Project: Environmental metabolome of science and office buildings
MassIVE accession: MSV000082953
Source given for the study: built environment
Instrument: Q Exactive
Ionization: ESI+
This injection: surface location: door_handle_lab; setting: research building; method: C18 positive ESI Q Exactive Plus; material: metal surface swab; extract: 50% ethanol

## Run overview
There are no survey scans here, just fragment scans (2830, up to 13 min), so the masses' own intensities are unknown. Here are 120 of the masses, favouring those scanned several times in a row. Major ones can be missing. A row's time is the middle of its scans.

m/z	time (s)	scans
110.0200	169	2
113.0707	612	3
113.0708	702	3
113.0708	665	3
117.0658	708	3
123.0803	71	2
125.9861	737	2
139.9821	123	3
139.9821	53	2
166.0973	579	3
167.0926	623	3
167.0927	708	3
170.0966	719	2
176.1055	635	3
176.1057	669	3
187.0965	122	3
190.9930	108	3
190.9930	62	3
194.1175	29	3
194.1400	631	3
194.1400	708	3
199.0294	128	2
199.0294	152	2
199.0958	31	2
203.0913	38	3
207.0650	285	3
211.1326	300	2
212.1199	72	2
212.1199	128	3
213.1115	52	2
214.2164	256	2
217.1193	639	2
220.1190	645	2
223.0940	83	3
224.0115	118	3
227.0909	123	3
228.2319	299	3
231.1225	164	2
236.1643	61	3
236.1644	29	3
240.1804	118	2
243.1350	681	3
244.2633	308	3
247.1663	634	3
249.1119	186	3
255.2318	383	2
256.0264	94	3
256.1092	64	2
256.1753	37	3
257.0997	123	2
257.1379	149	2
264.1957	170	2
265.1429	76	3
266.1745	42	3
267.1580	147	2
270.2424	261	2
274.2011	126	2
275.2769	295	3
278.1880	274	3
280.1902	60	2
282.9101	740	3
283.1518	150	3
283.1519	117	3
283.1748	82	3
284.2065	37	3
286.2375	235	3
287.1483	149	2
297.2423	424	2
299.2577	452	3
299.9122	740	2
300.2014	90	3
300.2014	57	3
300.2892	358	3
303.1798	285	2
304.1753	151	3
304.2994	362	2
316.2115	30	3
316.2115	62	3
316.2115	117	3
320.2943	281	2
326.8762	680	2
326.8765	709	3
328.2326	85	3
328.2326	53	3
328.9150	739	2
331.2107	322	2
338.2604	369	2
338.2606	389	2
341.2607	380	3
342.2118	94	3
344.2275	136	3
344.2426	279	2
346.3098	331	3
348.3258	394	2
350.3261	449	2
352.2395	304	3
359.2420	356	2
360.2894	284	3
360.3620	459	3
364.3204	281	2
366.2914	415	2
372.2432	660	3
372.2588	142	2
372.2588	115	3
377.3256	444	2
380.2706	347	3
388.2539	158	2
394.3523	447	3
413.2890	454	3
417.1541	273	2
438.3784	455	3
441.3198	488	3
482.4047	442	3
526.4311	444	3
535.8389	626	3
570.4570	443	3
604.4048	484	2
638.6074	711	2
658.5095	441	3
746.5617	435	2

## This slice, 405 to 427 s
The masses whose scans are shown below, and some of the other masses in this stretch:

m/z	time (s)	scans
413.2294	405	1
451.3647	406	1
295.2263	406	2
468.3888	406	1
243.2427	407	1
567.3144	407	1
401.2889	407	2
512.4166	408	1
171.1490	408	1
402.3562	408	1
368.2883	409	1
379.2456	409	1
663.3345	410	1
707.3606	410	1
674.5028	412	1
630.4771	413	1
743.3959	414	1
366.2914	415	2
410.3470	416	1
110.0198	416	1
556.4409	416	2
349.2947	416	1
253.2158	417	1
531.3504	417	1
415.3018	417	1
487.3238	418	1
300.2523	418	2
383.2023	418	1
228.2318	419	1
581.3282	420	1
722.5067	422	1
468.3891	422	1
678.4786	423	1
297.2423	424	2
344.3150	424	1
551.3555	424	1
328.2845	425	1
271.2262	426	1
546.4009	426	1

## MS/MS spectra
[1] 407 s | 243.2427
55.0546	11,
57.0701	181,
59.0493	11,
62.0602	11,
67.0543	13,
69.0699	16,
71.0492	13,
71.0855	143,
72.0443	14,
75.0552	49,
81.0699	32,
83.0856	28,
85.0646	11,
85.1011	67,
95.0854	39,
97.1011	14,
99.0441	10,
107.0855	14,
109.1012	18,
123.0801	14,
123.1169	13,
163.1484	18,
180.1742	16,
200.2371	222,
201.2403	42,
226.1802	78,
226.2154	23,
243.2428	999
Best ion formula, uncertain: C14H31N2O+.
Candidates for C14H30N2O [M+H]+, with the chance of each: tridecylurea, CCCCCCCCCCCCCNC(N)=O, p=0.31 | tetradecanehydrazide, CCCCCCCCCCCCCC(=O)NN, p=0.04 | 11-methyldodecylurea, CC(C)CCCCCCCCCCNC(N)=O, p=0.04 | something else, p=0.61
Annotated peaks: 55.0546 C4H7+ | 57.0701 C4H9+ | 59.0493 C3H7O+ | 62.0602 C2H8NO+ | 67.0543 C5H7+ | 69.0699 C5H9+ | 71.0492 C4H7O+ | 71.0855 C5H11+ | 72.0443 C3H6NO+ | 75.0552 C2H7N2O+ | 81.0699 C6H9+ | 83.0856 C6H11+ | 85.0646 C5H9O+ | 85.1011 C6H13+ | 95.0854 C7H11+ | 97.1011 C7H13+ | 107.0855 C8H11+ | 109.1012 C8H13+ | 123.0801 C8H11O+ | 123.1169 C9H15+ | 180.1742 C12H22N+ | 200.2371 C13H30N+ loss of HNCO | 226.2154 C14H28NO+ loss of NH3 | 243.2428 C14H31N2O+ (precursor)

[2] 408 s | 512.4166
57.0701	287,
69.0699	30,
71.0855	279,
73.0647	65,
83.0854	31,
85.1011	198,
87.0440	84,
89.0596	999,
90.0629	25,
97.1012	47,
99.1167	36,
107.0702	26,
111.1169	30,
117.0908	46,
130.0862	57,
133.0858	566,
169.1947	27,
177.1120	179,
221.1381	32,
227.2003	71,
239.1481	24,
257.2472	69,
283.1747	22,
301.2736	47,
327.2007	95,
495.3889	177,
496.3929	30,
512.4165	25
[M+NH4]+ of C26H54O8; a weak lead is Dodecylheptaglycol, CCCCCCCCCCCCOCCOCCOCCOCCOCCOCCOCCO or something close to it. Likely class: Organooxygen compounds.
Annotated peaks: 57.0701 C4H9+ | 71.0855 C5H11+ | 73.0647 C4H9O+ | 85.1011 C6H13+ | 87.0440 C4H7O2+ | 89.0596 C4H9O2+ | 97.1012 C7H13+ | 117.0908 C6H13O2+ | 133.0858 C6H13O3+ | 177.1120 C8H17O4+ | 227.2003 C14H27O2+ | 257.2472 C16H33O2+ | 327.2007 C14H31O8+ | 495.3889 C26H55O8+ loss of NH3 | 512.4165 C26H58NO8+ (precursor)

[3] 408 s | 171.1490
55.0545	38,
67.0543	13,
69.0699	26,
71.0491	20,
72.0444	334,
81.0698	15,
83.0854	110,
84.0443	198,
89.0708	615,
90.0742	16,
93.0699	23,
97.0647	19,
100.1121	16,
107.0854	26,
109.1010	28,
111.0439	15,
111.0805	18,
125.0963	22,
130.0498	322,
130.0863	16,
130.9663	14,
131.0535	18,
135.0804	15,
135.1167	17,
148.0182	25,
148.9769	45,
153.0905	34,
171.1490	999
Likely formula C9H18N2O ([M+H]+, ion C9H19N2O+).
Candidates for C9H18N2O [M+H]+, with the chance of each: 3-Cyclohexyl-1,1-dimethylurea, CN(C)C(=O)NC1CCCCC1, p=0.14 | something else, p=0.86
Annotated peaks: 55.0545 C4H7+ | 69.0699 C5H9+ | 72.0444 C3H6NO+ loss of C6H13N | 83.0854 C6H11+ loss of C3H8N2O | 84.0443 C4H6NO+ loss of C5H13N | 89.0708 C3H9N2O+ loss of C6H10 | 107.0854 C8H11+ | 109.1010 C8H13+ loss of CH6N2O | 171.1490 C9H19N2O+ (precursor)

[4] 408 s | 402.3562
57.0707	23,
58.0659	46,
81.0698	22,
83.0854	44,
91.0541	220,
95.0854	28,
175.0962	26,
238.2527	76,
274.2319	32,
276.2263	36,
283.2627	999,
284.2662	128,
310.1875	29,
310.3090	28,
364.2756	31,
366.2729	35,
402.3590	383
The ion is C23H48NO4+.
Candidates for C23H48NO4 [M]+, with the chance of each: 2-hexadecanoyloxyethyl-bis(2-hydroxyethyl)-methylazanium, CCCCCCCCCCCCCCCC(=O)OCC[N+](C)(CCO)CCO, p=0.37 | something else, p=0.63
Annotated peaks: 58.0659 C3H8N+ | 83.0854 C6H11+ | 91.0541 C7H7+ | 238.2527 C16H32N+ | 283.2627 C18H35O2+ | 402.3590 C23H48NO4+ (precursor)

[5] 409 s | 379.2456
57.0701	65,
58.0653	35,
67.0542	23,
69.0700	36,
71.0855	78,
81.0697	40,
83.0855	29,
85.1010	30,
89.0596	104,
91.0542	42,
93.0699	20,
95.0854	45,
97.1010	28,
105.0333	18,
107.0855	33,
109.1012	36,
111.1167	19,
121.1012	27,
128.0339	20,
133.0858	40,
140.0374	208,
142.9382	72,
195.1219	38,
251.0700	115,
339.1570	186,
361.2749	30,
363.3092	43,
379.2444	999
Likely formula C20H36O5 ([M+Na]+, ion C20H36NaO5+). Another ion of the same compound would help confirm this.
Annotated peaks: 57.0701 C4H9+ | 67.0542 C5H7+ | 69.0700 C5H9+ | 71.0855 C5H11+ | 81.0697 C6H9+ | 83.0855 C6H11+ | 85.1010 C6H13+ | 91.0542 C7H7+ | 93.0699 C7H9+ | 95.0854 C7H11+ | 97.1010 C7H13+ | 105.0333 C7H5O+ | 107.0855 C8H11+ | 109.1012 C8H13+ | 111.1167 C8H15+ | 121.1012 C9H13+ | 195.1219 C8H19O5+ | 379.2444 C20H36NaO5+ (precursor)

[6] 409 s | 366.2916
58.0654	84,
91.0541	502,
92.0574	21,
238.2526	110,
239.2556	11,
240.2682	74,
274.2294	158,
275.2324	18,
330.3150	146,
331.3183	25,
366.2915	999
Likely formula C23H41ClN ([M]+, ion C23H41ClN+).
Candidates for C23H41ClN [M]+, with the chance of each: CCCCCCCCCCCCCC(Cl)[N+](C)(C)Cc1ccccc1 (in silico), p=0.11 | CCCCCCCCCCCCC(Cl)C[N+](C)(C)Cc1ccccc1 (in silico), p=0.04 | something else, p=0.85
Annotated peaks: 58.0654 C3H8N+ | 91.0541 C7H7+ | 238.2526 C16H32N+ | 240.2682 C16H34N+ | 274.2294 C16H33ClN+ loss of C7H8 | 330.3150 C23H40N+ loss of HCl | 366.2915 C23H41ClN+ (precursor)

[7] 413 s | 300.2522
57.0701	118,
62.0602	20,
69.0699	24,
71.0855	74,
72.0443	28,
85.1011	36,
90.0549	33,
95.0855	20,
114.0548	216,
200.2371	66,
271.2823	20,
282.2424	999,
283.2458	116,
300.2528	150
Likely formula C17H33NO3 ([M+H]+, ion C17H34NO3+).
Candidates for C17H33NO3 [M+H]+, with the chance of each: CCCCCCCCCCCCN(C)C(=O)CCC(=O)O (in silico), p=0.12 | CCCCCCCCCCCCCNC(=O)CCC(=O)O (in silico), p=0.03 | something else, p=0.85
Annotated peaks: 57.0701 C4H9+ | 71.0855 C5H11+ | 114.0548 C5H8NO2+ | 200.2371 C13H30N+ | 282.2424 C17H32NO2+ loss of H2O | 300.2528 C17H34NO3+ (precursor)

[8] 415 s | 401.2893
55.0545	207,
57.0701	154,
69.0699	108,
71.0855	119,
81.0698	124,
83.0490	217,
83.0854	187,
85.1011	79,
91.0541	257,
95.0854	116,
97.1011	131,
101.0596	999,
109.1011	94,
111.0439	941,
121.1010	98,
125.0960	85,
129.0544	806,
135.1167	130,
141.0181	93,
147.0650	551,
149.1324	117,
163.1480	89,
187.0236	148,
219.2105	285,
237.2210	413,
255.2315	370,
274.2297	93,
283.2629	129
Likely formula C22H40O6 ([M+H]+, ion C22H41O6+).
Annotated peaks: 55.0545 C4H7+ | 57.0701 C4H9+ | 69.0699 C5H9+ | 71.0855 C5H11+ | 81.0698 C6H9+ | 83.0490 C5H7O+ | 83.0854 C6H11+ | 85.1011 C6H13+ | 91.0541 C7H7+ | 95.0854 C7H11+ | 97.1011 C7H13+ | 101.0596 C5H9O2+ | 109.1011 C8H13+ | 111.0439 C6H7O2+ | 121.1010 C9H13+ | 125.0960 C8H13O+ | 129.0544 C6H9O3+ | 135.1167 C10H15+ | 141.0181 C6H5O4+ | 147.0650 C6H11O4+ | 149.1324 C11H17+ | 163.1480 C12H19+ | 219.2105 C16H27+ | 237.2210 C16H29O+ | 255.2315 C16H31O2+ | 283.2629 C18H35O2+

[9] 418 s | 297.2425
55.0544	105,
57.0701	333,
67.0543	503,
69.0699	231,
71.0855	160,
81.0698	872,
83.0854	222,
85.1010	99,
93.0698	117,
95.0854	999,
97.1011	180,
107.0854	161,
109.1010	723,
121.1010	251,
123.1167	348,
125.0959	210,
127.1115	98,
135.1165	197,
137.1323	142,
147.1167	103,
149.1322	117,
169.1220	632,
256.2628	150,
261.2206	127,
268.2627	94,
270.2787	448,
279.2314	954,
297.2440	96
The ion is C18H33O3+.
Annotated peaks: 55.0544 C4H7+ | 57.0701 C4H9+ | 67.0543 C5H7+ | 69.0699 C5H9+ | 71.0855 C5H11+ | 81.0698 C6H9+ | 83.0854 C6H11+ | 85.1010 C6H13+ | 93.0698 C7H9+ | 95.0854 C7H11+ | 97.1011 C7H13+ | 107.0854 C8H11+ | 109.1010 C8H13+ | 121.1010 C9H13+ | 123.1167 C9H15+ | 125.0959 C8H13O+ | 127.1115 C8H15O+ | 135.1165 C10H15+ | 137.1323 C10H17+ | 147.1167 C11H15+ | 149.1322 C11H17+ | 169.1220 C10H17O2+ | 261.2206 C18H29O+ loss of 2 H2O | 279.2314 C18H31O2+ loss of H2O | 297.2440 C18H33O3+ (precursor)

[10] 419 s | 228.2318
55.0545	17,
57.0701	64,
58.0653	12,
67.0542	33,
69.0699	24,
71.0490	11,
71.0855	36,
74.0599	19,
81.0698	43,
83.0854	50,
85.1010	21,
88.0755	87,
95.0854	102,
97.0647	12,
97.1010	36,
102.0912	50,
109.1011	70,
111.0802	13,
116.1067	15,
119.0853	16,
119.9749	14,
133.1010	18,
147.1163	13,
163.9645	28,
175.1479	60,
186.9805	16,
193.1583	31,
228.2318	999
Likely formula C14H29NO ([M+H]+, ion C14H30NO+).
Candidates for C14H29NO [M+H]+, with the chance of each: Tetradecanamide, CCCCCCCCCCCCCC(N)=O, p=0.16 | NN-Dimethyllauramide, CCCCCCCCCCCC(=O)N(C)C, p=0.04 | something else, p=0.80
Annotated peaks: 55.0545 C4H7+ | 57.0701 C4H9+ | 58.0653 C3H8N+ | 67.0542 C5H7+ | 69.0699 C5H9+ | 71.0490 C4H7O+ | 71.0855 C5H11+ | 74.0599 C3H8NO+ | 81.0698 C6H9+ | 83.0854 C6H11+ | 85.1010 C6H13+ | 88.0755 C4H10NO+ | 95.0854 C7H11+ | 97.0647 C6H9O+ | 97.1010 C7H13+ | 102.0912 C5H12NO+ | 109.1011 C8H13+ | 111.0802 C7H11O+ | 116.1067 C6H14NO+ | 228.2318 C14H30NO+ (precursor)

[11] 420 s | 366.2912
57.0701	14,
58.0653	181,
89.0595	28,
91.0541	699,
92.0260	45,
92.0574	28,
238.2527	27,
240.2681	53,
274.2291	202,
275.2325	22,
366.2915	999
Likely formula C23H41ClN ([M]+, ion C23H41ClN+). Likely class: Benzene and substituted derivatives.
Candidates for C23H41ClN [M]+, with the chance of each: CCCCCCCCCCCCCC(Cl)[N+](C)(C)Cc1ccccc1 (in silico), p=0.11 | CCCCCCCCCCCCC(Cl)C[N+](C)(C)Cc1ccccc1 (in silico), p=0.04 | something else, p=0.85
Annotated peaks: 58.0653 C3H8N+ | 91.0541 C7H7+ | 92.0260 C3H7ClN+ | 240.2681 C16H34N+ | 274.2291 C16H33ClN+ loss of C7H8 | 366.2915 C23H41ClN+ (precursor)

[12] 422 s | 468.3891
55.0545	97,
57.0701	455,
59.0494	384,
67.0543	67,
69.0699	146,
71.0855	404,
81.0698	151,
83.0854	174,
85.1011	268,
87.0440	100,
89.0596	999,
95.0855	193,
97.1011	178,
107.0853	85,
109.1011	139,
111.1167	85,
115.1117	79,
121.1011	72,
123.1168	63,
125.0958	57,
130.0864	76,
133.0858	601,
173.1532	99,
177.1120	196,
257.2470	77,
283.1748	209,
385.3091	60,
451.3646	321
[M+NH4]+ of C24H50O7; a weak lead is Hexaethylene glycol monododecyl ether, CCCCCCCCCCCCOCCOCCOCCOCCOCCOCCO or something close to it. Likely class: Organooxygen compounds.
Annotated peaks: 55.0545 C4H7+ | 57.0701 C4H9+ | 59.0494 C3H7O+ | 67.0543 C5H7+ | 69.0699 C5H9+ | 71.0855 C5H11+ | 81.0698 C6H9+ | 83.0854 C6H11+ | 85.1011 C6H13+ | 87.0440 C4H7O2+ | 95.0855 C7H11+ | 97.1011 C7H13+ | 107.0853 C8H11+ | 109.1011 C8H13+ | 111.1167 C8H15+ | 115.1117 C7H15O+ | 121.1011 C9H13+ | 123.1168 C9H15+ | 125.0958 C8H13O+ | 173.1532 C10H21O2+ | 257.2470 C16H33O2+ | 283.1748 C12H27O7+

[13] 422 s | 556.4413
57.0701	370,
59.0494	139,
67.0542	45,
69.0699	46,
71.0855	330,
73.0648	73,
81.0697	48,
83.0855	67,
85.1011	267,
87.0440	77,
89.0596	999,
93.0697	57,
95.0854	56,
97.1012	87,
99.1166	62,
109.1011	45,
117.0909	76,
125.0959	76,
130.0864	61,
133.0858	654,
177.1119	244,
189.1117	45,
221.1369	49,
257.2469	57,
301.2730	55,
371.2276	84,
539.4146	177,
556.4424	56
The ion is C28H62NO9+.
Annotated peaks: 57.0701 C4H9+ | 59.0494 C3H7O+ | 67.0542 C5H7+ | 69.0699 C5H9+ | 71.0855 C5H11+ | 73.0648 C4H9O+ | 81.0697 C6H9+ | 83.0855 C6H11+ | 85.1011 C6H13+ | 87.0440 C4H7O2+ | 89.0596 C4H9O2+ | 93.0697 C7H9+ | 95.0854 C7H11+ | 97.1012 C7H13+ | 99.1166 C7H15+ | 109.1011 C8H13+ | 117.0909 C6H13O2+ | 125.0959 C8H13O+ | 133.0858 C6H13O3+ | 177.1119 C8H17O4+ | 189.1117 C9H17O4+ | 257.2469 C16H33O2+ | 301.2730 C18H37O3+ | 371.2276 C16H35O9+ | 539.4146 C28H59O9+ loss of NH3 | 556.4424 C28H62NO9+ (precursor)

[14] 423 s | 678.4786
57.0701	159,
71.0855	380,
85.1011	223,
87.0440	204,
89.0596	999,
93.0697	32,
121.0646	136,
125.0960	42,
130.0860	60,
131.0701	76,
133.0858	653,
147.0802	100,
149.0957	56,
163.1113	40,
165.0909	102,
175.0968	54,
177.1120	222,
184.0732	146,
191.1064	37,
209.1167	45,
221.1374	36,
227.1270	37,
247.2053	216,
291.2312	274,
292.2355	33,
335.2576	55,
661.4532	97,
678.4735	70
The ion is C35H68NO11+.
Annotated peaks: 57.0701 C4H9+ | 71.0855 C5H11+ | 85.1011 C6H13+ | 87.0440 C4H7O2+ | 89.0596 C4H9O2+ | 121.0646 C8H9O+ | 125.0960 C8H13O+ | 131.0701 C6H11O3+ | 133.0858 C6H13O3+ | 147.0802 C10H11O+ | 149.0957 C10H13O+ | 163.1113 C11H15O+ | 165.0909 C10H13O2+ | 175.0968 C8H15O4+ | 177.1120 C8H17O4+ | 209.1167 C12H17O3+ | 247.2053 C17H27O+ | 291.2312 C19H31O2+ | 335.2576 C21H35O3+ | 661.4532 C35H65O11+ loss of NH3 | 678.4735 C35H68NO11+ (precursor)

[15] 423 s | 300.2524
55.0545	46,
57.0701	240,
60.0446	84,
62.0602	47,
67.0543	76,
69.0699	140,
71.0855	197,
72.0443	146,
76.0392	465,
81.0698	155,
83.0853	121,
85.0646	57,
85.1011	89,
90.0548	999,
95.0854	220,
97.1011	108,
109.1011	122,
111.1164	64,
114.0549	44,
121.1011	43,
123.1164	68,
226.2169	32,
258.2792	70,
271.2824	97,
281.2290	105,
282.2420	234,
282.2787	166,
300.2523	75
[M+H]+ of C17H33NO3; a weak lead is Gly-C15:0, CCCCCCCCCCCCCCC(=O)NCC(=O)O or something close to it.
Annotated peaks: 55.0545 C4H7+ | 57.0701 C4H9+ | 60.0446 C2H6NO+ | 62.0602 C2H8NO+ | 67.0543 C5H7+ | 69.0699 C5H9+ | 71.0855 C5H11+ | 72.0443 C3H6NO+ | 76.0392 C2H6NO2+ | 81.0698 C6H9+ | 83.0853 C6H11+ | 85.0646 C5H9O+ | 85.1011 C6H13+ | 90.0548 C3H8NO2+ | 95.0854 C7H11+ | 97.1011 C7H13+ | 109.1011 C8H13+ | 111.1164 C8H15+ | 114.0549 C5H8NO2+ | 121.1011 C9H13+ | 123.1164 C9H15+ | 282.2420 C17H32NO2+ loss of H2O | 300.2523 C17H34NO3+ (precursor)

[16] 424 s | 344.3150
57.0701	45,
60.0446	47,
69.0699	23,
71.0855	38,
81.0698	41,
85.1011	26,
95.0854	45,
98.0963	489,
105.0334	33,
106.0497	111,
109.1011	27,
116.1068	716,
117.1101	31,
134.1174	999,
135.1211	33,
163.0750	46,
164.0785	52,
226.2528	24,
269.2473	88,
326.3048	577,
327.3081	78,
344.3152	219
Likely formula C20H41NO3 ([M+H]+, ion C20H42NO3+).
Candidates for C20H41NO3 [M+H]+, with the chance of each: N,N-bis(2-hydroxypropyl)tetradecanamide, CCCCCCCCCCCCCC(=O)N(CC(C)O)CC(C)O, p=0.48 | something else, p=0.52
Annotated peaks: 57.0701 C4H9+ | 60.0446 C2H6NO+ | 81.0698 C6H9+ | 95.0854 C7H11+ | 98.0963 C6H12N+ | 106.0497 C3H8NO3+ | 116.1068 C6H14NO+ | 134.1174 C6H16NO2+ | 269.2473 C17H33O2+ loss of C3H9NO | 326.3048 C20H40NO2+ loss of H2O | 344.3152 C20H42NO3+ (precursor)

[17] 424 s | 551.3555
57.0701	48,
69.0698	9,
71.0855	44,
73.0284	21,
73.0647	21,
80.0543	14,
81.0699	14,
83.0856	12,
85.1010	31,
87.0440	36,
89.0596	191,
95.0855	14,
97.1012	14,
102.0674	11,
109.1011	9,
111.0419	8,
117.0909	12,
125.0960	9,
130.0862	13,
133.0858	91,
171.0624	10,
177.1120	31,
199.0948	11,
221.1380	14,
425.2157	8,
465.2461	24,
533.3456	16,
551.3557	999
Likely formula C29H52O8 ([M+Na]+, ion C29H52NaO8+).
Candidates for C29H52O8 [M+Na]+, with the chance of each: CCCCCCC(C)(C)c1ccc(OCCOCCOCCOCCOCCOCCOCCO)cc1, p=0.36 | CCCCCCCCCc1ccc(OCCOCCOCCOCCOCCOCCOCCO)cc1, p=0.05 | something else, p=0.59
Annotated peaks: 57.0701 C4H9+ | 69.0698 C5H9+ | 71.0855 C5H11+ | 73.0284 C3H5O2+ | 73.0647 C4H9O+ | 81.0699 C6H9+ | 83.0856 C6H11+ | 85.1010 C6H13+ | 87.0440 C4H7O2+ | 95.0855 C7H11+ | 97.1012 C7H13+ | 109.1011 C8H13+ | 111.0419 C4H8NaO2+ | 117.0909 C6H13O2+ | 125.0960 C8H13O+ | 171.0624 C6H12NaO4+ | 199.0948 C8H16NaO4+ | 465.2461 C23H38NaO8+ loss of C6H14 | 533.3456 C29H50NaO7+ loss of H2O | 551.3557 C29H52NaO8+ (precursor)

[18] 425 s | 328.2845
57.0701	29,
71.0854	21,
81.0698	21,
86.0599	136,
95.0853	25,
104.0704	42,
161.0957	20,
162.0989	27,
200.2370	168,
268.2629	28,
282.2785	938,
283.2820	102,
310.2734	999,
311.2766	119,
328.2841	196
Likely formula C19H37NO3 ([M+H]+, ion C19H38NO3+).
Annotated peaks: 86.0599 C4H8NO+ | 104.0704 C4H10NO2+ | 200.2370 C13H30N+ | 282.2785 C18H36NO+ loss of CH2O2 | 310.2734 C19H36NO2+ loss of H2O | 328.2841 C19H38NO3+ (precursor)

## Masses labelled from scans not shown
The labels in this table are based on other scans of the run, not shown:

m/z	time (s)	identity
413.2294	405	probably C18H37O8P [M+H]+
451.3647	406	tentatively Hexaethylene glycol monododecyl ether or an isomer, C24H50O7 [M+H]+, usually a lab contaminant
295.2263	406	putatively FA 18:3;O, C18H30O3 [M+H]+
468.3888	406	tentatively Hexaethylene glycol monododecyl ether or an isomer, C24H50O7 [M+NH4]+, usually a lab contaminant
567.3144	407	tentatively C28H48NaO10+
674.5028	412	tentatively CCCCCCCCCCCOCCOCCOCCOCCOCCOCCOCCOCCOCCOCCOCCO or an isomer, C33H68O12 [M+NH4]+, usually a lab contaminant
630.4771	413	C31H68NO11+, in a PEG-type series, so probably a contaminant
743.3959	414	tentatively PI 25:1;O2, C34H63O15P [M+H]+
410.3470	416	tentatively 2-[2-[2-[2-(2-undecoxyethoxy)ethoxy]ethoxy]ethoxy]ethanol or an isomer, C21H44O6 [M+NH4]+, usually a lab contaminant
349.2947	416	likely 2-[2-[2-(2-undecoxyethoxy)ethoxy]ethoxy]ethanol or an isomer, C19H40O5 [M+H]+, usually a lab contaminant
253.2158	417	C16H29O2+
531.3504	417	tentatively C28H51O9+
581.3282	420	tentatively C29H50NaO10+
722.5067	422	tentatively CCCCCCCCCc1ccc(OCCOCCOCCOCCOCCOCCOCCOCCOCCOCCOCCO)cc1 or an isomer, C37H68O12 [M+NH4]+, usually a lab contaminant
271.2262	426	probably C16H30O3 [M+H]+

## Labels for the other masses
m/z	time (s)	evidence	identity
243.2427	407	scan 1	tentatively C14H31N2O+
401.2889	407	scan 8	probably C22H40O6 [M+H]+
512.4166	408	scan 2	tentatively Dodecylheptaglycol or an isomer, C26H54O8 [M+NH4]+, usually a lab contaminant
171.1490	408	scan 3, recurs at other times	probably C9H18N2O [M+H]+ (perhaps background, or a peak's tail)
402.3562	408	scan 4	C23H48NO4+
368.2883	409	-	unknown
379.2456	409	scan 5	probably C20H36O5 [M+Na]+
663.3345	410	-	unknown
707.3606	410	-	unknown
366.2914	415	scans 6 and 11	probably C23H41ClN [M]+
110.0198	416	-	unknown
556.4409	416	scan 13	C28H62NO9+, in a PEG-type series, so probably a contaminant
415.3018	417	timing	probably [M+Na]+ of the molecule that gives 410.3470 (C21H44O6), usually a lab contaminant
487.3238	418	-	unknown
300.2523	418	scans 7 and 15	tentatively Gly-C15:0 or an isomer, C17H33NO3 [M+H]+
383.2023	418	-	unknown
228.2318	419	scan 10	probably C14H29NO [M+H]+
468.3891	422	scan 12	tentatively Hexaethylene glycol monododecyl ether or an isomer, C24H50O7 [M+NH4]+, usually a lab contaminant
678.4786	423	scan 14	C35H68NO11+
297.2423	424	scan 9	C18H33O3+
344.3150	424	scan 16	probably C20H41NO3 [M+H]+
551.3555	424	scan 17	probably C29H52O8 [M+Na]+
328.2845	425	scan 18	probably C19H37NO3 [M+H]+
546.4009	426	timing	probably [M+NH4]+ of the molecule that gives 551.3555 (C29H52O8)

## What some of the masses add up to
- At 416 s, 2 masses probably come from one molecule, tentatively 2-[2-[2-[2-(2-undecoxyethoxy)ethoxy]ethoxy]ethoxy]ethanol or an isomer (C21H44O6), usually a lab contaminant: 410.3470 [M+NH4]+ and 415.3018 [M+Na]+.
- At 424 s, 2 masses probably come from one molecule, C29H52O8: 551.3555 [M+Na]+ and 546.4009 [M+NH4]+.